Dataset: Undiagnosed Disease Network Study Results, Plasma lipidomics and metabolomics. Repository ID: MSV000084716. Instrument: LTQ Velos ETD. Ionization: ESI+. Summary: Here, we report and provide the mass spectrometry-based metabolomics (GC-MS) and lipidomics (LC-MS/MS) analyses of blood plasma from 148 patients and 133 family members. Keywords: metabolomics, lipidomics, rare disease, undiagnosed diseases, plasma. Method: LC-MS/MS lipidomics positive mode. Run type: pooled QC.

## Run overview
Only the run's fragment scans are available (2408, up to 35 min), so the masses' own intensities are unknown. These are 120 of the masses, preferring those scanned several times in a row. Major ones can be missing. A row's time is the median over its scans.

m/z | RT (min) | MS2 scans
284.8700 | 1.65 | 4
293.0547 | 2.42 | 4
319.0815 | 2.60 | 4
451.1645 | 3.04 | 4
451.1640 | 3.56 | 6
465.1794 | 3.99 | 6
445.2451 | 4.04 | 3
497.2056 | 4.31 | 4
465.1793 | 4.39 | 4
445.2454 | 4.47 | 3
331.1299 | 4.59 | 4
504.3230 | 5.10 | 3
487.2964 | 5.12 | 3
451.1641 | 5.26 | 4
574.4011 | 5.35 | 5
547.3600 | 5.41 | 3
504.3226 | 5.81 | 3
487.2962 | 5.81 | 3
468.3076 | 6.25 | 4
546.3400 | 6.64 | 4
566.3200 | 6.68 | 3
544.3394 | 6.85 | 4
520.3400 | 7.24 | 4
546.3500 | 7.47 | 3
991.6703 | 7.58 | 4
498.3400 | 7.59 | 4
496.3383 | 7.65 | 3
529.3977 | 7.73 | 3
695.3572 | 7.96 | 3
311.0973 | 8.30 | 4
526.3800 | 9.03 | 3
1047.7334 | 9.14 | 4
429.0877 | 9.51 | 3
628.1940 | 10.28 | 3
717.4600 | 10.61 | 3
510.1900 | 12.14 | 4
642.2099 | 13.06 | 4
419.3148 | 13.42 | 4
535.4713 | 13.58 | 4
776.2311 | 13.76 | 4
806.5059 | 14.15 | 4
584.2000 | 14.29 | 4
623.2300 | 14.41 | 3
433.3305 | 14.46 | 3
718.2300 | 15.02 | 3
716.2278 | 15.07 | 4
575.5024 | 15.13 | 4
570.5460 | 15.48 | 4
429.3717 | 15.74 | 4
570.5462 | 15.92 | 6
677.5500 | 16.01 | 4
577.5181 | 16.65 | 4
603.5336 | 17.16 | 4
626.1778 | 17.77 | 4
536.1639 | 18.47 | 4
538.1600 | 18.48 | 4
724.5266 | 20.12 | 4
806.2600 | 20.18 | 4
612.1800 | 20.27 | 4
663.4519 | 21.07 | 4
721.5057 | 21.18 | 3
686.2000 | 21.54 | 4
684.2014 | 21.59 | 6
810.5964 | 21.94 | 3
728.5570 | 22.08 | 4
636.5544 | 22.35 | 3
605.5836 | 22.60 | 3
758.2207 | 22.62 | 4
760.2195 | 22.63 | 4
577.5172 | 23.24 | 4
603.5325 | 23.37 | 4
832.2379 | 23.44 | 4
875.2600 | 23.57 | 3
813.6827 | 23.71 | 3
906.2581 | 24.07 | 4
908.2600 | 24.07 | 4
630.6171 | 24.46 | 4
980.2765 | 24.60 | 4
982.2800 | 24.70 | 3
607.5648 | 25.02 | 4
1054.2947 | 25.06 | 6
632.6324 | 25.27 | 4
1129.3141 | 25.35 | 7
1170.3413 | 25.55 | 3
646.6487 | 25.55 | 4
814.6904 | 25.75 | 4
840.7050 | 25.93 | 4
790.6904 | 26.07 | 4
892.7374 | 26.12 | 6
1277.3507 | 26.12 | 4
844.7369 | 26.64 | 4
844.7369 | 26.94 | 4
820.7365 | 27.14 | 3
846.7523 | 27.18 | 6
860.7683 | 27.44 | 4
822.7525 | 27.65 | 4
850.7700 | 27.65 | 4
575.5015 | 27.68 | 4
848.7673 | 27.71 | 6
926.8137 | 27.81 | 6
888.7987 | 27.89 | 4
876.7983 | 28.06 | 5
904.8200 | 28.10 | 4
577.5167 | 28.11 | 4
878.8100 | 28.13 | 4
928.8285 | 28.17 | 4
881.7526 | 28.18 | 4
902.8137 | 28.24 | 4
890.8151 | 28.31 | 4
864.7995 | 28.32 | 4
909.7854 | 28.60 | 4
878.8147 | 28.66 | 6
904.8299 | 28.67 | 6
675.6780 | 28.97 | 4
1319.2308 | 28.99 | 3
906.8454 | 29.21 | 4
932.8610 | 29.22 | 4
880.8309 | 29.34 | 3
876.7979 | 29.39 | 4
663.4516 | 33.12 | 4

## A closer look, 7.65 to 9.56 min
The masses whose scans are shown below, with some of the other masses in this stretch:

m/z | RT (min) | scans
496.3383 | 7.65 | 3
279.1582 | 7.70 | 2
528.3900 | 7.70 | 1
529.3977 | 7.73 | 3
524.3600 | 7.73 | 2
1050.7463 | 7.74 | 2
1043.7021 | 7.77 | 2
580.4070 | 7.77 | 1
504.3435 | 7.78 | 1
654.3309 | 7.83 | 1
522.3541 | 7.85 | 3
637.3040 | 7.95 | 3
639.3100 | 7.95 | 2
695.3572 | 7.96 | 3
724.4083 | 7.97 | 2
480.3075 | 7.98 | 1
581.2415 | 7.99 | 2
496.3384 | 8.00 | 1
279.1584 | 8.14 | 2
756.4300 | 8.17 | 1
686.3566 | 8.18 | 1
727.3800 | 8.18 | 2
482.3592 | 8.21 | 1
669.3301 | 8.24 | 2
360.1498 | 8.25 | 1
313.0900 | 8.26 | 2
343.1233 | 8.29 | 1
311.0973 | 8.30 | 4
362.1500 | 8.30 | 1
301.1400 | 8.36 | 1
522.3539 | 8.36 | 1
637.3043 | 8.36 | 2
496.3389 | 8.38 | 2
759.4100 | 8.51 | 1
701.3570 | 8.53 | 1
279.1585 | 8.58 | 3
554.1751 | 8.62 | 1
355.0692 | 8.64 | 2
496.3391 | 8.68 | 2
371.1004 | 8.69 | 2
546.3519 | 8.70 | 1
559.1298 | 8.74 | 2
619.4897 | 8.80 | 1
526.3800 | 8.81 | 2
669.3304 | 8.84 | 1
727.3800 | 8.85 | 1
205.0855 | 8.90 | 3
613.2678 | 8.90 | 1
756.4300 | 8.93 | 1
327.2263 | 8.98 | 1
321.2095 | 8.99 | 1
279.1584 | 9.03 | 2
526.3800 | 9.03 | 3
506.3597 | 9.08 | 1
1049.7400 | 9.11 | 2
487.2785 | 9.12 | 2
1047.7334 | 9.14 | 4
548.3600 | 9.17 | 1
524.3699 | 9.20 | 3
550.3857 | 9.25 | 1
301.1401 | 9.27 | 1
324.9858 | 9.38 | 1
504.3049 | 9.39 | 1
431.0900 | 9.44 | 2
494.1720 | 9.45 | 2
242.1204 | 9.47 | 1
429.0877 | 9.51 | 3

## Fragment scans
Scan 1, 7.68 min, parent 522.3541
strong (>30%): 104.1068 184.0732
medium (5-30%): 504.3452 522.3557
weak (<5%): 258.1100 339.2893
Lipid: LPC 18:1 (C26H52NO7P, [M+H]+).
Peaks:
- 104.1068: C5H14NO+
- 184.0732: C5H15NO4P+
- 504.3452: C26H51NO6P+ loss of H2O
- 522.3557: precursor

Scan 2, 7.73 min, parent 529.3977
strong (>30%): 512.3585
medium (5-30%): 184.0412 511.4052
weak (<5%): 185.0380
Ion formula probably C32H53N2O4+. This scan alone may not settle the call.

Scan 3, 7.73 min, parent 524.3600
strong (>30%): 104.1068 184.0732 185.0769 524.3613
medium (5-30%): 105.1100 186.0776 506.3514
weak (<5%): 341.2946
Ion formula C26H53NO7P+; adduct and structure open. Confidence 0.93. Likely class: Glycerophospholipids. The selected precursor is its M+2 isotope peak.

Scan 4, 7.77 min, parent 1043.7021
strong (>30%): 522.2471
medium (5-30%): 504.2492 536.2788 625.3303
Comes out with scan 1, and the two masses fit one molecule, C26H52NO7P, as [M+H]+ there and [2M+H]+ here. So this ion is probably C52H105N2O14P2+.

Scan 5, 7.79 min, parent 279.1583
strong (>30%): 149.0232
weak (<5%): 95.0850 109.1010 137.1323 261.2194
[M+H]+ of C16H22O4; a weak lead is Dibutyl phthalate, CCCCOC(=O)c1ccccc1C(=O)OCCCC or something close to it. Confidence 0.52. Likely class: Benzene and substituted derivatives.
Peaks:
- 149.0232: C8H5O3+

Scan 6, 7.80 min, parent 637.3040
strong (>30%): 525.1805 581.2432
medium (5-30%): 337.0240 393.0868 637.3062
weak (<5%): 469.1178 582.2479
Ion formula probably C33H51O8P2+. This ion alone may not settle the call. Confidence 0.68.
Peaks:
- 337.0240: C11H15O8P2+
- 393.0868: C15H23O8P2+
- 525.1805: C25H35O8P2+
- 581.2432: C29H43O8P2+ loss of C4H8
- 637.3062: precursor

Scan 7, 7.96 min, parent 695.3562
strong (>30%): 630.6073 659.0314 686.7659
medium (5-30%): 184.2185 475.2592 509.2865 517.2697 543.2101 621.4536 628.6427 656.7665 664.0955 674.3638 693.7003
Ion formula probably C35H57N2O8P2+. This ion alone may not settle the call. Much of the strong signal is not assigned to this ion.

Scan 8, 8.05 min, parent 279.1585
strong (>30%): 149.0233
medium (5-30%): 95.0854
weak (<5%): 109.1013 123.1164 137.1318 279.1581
[M+H]+ of C16H22O4; a weak lead is Dibutyl phthalate, CCCCOC(=O)c1ccccc1C(=O)OCCCC or something close to it. Confidence 0.52.
Peaks:
- 95.0854: C7H11+
- 109.1013: C8H13+
- 149.0233: C8H5O3+
- 279.1581: precursor

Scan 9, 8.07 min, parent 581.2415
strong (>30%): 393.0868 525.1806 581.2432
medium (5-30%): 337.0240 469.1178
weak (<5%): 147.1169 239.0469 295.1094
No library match. Formula: undetermined. Precursor loses C4H8 to 525.1806. By mass alone: 147.1169 C11H15+.

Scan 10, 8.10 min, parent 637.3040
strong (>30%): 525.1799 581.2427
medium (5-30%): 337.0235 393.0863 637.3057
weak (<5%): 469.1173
Ion formula probably C33H51O8P2+. This ion alone may not settle the call. Confidence 0.72.
Peaks:
- 337.0235: C11H15O8P2+
- 393.0863: C15H23O8P2+
- 525.1799: C25H35O8P2+
- 581.2427: C29H43O8P2+ loss of C4H8
- 637.3057: precursor

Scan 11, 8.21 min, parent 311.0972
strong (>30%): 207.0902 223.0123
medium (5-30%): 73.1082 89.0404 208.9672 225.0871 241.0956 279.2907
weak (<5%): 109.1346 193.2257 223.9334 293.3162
Likely siloxane background ion. This scan alone may not settle the call. Confidence 0.93.

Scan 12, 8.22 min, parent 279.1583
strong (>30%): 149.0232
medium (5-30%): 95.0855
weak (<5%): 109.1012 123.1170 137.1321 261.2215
[M+H]+ of C16H22O4; a weak lead is Dibutyl phthalate, CCCCOC(=O)c1ccccc1C(=O)OCCCC or something close to it. Confidence 0.51.
Peaks:
- 95.0855: C7H11+
- 149.0232: C8H5O3+

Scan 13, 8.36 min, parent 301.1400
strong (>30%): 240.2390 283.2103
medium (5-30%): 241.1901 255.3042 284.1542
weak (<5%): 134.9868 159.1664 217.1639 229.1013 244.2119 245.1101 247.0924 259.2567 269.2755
Ion formula C16H22NaO4+; adduct and structure open. This ion alone may not settle the call.

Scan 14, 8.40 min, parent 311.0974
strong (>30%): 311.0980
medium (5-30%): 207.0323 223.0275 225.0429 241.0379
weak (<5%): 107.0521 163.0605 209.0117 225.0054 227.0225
Likely siloxane background ion. Confidence 0.95.

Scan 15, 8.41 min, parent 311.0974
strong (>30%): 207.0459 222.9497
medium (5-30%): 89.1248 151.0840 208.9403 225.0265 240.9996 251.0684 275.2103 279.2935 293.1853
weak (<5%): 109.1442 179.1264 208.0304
Likely siloxane background ion. This scan alone may not settle the call. Confidence 0.93.

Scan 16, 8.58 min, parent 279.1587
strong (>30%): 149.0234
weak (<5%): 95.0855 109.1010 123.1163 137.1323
[M+H]+ of C16H22O4; a weak lead is Dibutyl phthalate, CCCCOC(=O)c1ccccc1C(=O)OCCCC or something close to it. Confidence 0.52. Likely class: Benzene and substituted derivatives.
Peaks:
- 109.1010: C8H13+
- 149.0234: C8H5O3+

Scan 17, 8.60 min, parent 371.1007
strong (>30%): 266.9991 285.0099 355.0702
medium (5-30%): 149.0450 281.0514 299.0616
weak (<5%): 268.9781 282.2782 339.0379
Likely siloxane background ion. This scan alone may not settle the call. Confidence 0.93.

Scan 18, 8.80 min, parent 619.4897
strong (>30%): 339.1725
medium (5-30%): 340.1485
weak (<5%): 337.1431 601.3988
Ion formula probably C36H68NaO6+. This scan alone may not settle the call.

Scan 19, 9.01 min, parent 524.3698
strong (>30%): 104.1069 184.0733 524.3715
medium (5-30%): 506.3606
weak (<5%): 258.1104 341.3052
[M+H]+ of LPC 18:0, C26H54NO7P (rule-based lipid annotation). Branching and the place of the chain on the backbone are not determined.
Peaks:
- 104.1069: C5H14NO+
- 184.0733: C5H15NO4P+
- 506.3606: C26H53NO6P+ loss of H2O
- 524.3715: precursor

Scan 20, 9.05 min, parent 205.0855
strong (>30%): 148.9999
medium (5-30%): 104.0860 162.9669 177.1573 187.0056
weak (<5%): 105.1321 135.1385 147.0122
Ion formula probably C12H13O3+. This scan alone may not settle the call. Much of the strong signal is not assigned to this ion.

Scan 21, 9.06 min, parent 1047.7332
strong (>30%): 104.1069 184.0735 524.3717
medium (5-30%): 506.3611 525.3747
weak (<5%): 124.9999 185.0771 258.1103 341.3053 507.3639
Comes out with scan 19, and together they fit one molecule, C26H54NO7P, as [M+H]+ there and [2M+H]+ here. That would make the ion C52H109N2O14P2+.
Peaks:
- 104.1069: C5H14NO+
- 184.0735: C5H15NO4P+

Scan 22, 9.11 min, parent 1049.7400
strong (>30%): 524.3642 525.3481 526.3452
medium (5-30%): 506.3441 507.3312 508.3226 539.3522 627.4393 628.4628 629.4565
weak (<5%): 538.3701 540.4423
Ion formula C52H109N2O14P2+; adduct and structure open. The selected precursor is its M+2 isotope peak.

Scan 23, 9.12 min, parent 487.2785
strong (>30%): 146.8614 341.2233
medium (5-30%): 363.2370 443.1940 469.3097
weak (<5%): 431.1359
Ion formula probably C23H45NaO7P+. This scan alone may not settle the call.

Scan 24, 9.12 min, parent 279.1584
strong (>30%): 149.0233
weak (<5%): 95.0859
[M+H]+ of C16H22O4; a weak lead is Dibutyl phthalate, CCCCOC(=O)c1ccccc1C(=O)OCCCC or something close to it. Confidence 0.52. Likely class: Benzene and substituted derivatives.
Peaks:
- 149.0233: C8H5O3+

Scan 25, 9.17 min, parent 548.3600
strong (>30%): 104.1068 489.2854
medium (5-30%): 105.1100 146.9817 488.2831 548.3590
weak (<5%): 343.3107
Ion formula probably C26H54NNaO7P+. The selected precursor is its M+2 isotope peak.

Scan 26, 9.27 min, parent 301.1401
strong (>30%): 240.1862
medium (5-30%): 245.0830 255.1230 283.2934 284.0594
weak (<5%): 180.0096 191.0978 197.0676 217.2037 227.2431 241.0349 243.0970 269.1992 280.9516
Ion formula C16H22NaO4+; adduct and structure open. This ion alone may not settle the call.

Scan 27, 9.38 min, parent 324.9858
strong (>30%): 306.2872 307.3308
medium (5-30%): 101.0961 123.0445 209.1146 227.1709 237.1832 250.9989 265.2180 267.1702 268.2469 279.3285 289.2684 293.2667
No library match. Formula: undetermined. By mass alone: 123.0445 C7H7O2+, 101.0961 C6H13O+.

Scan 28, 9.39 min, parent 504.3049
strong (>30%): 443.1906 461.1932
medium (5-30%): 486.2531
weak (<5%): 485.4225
Ion formula C23H48NNaO7P+; adduct and structure open. This scan alone may not settle the call. Much of the strong signal is not assigned to this ion.

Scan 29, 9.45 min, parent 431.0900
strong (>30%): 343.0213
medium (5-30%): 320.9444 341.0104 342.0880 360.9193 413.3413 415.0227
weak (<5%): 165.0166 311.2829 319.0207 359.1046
Likely inorganic or metal-containing ion. This scan alone may not settle the call. Confidence 0.78.

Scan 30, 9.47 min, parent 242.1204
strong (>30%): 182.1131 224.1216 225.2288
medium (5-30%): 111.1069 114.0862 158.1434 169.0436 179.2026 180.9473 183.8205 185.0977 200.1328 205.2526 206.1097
Ion formula probably C12H20NO2S+. This scan alone may not settle the call. Much of the strong signal is not assigned to this ion.

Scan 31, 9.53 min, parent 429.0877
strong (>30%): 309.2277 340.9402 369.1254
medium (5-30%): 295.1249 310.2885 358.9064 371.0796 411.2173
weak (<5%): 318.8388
Likely siloxane background ion. This scan alone may not settle the call. Confidence 0.93.

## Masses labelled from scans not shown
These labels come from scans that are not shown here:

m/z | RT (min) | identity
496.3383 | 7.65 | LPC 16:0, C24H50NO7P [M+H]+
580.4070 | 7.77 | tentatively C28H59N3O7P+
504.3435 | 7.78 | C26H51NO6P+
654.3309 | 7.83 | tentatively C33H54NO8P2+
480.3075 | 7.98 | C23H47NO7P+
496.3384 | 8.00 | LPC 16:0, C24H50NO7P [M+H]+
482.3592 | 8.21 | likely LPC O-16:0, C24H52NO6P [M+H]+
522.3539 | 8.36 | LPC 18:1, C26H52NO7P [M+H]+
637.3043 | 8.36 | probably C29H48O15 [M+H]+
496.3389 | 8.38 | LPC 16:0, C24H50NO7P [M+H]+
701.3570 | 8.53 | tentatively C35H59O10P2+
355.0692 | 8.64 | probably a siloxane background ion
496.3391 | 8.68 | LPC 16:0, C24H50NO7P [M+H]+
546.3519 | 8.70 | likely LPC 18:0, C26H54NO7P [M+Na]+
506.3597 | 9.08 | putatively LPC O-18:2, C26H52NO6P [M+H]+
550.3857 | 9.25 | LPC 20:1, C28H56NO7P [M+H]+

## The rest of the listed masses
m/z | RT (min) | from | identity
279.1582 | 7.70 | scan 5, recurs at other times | tentatively Dibutyl phthalate or an isomer, C16H22O4 [M+H]+, usually a lab contaminant (perhaps background, or a peak's tail)
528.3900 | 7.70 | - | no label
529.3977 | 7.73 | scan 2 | tentatively C32H53N2O4+
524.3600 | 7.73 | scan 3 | perhaps an isotope peak of C26H53NO7P+
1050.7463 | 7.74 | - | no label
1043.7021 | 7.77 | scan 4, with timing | probably [2M+H]+ of the molecule that gives 522.3541 (LPC 18:1)
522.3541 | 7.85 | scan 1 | LPC 18:1, C26H52NO7P [M+H]+
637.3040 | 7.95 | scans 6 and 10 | tentatively C33H51O8P2+
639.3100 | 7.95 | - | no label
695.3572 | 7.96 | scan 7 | tentatively C35H57N2O8P2+ (the spectrum may be mixed)
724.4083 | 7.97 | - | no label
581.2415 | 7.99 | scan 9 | no label
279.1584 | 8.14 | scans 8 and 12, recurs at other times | tentatively Dibutyl phthalate or an isomer, C16H22O4 [M+H]+, usually a lab contaminant (perhaps background, or a peak's tail)
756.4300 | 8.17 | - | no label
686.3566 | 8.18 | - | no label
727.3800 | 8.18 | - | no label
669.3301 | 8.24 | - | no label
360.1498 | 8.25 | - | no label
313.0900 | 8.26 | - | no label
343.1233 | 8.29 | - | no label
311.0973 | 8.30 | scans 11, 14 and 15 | probably a siloxane background ion
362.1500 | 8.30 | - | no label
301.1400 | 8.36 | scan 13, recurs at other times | probably C16H22NaO4+ (perhaps background, or a peak's tail)
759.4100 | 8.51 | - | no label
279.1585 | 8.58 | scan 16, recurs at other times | tentatively Dibutyl phthalate or an isomer, C16H22O4 [M+H]+, usually a lab contaminant (perhaps background, or a peak's tail)
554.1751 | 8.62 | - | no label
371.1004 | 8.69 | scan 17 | probably a siloxane background ion
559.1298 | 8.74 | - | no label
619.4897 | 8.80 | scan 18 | tentatively C36H68NaO6+
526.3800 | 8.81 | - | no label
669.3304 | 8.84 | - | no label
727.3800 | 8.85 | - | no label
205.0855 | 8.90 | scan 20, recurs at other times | tentatively C12H13O3+ (the spectrum may be mixed) (perhaps background, or a peak's tail)
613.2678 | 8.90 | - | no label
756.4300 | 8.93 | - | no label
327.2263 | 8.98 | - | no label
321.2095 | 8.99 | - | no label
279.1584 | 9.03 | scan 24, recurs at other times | tentatively Dibutyl phthalate or an isomer, C16H22O4 [M+H]+, usually a lab contaminant (perhaps background, or a peak's tail)
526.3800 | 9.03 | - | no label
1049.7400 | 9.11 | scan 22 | perhaps an isotope peak of C52H109N2O14P2+
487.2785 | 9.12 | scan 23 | tentatively C23H45NaO7P+
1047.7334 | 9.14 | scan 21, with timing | probably [2M+H]+ of the molecule that gives 524.3699 (LPC 18:0)
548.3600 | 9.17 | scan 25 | perhaps an isotope peak of C26H54NNaO7P+
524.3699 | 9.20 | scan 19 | LPC 18:0, C26H54NO7P [M+H]+
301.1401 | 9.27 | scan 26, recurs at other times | probably C16H22NaO4+ (perhaps background, or a peak's tail)
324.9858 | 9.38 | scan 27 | no label
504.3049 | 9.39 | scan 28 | probably C23H48NNaO7P+ (the spectrum may be mixed)
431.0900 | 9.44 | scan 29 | probably an inorganic or metal-containing ion
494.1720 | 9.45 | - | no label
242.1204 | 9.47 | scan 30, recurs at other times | tentatively C12H20NO2S+ (the spectrum may be mixed) (perhaps background, or a peak's tail)
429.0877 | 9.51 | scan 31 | probably a siloxane background ion

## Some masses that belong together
- At 7.85 min, 2 masses probably come from one molecule, LPC 18:1 (C26H52NO7P): 522.3541 [M+H]+ and 1043.7021 [2M+H]+.
- At 9.20 min, 2 masses probably come from one molecule, LPC 18:0 (C26H54NO7P): 524.3699 [M+H]+ and 1047.7334 [2M+H]+.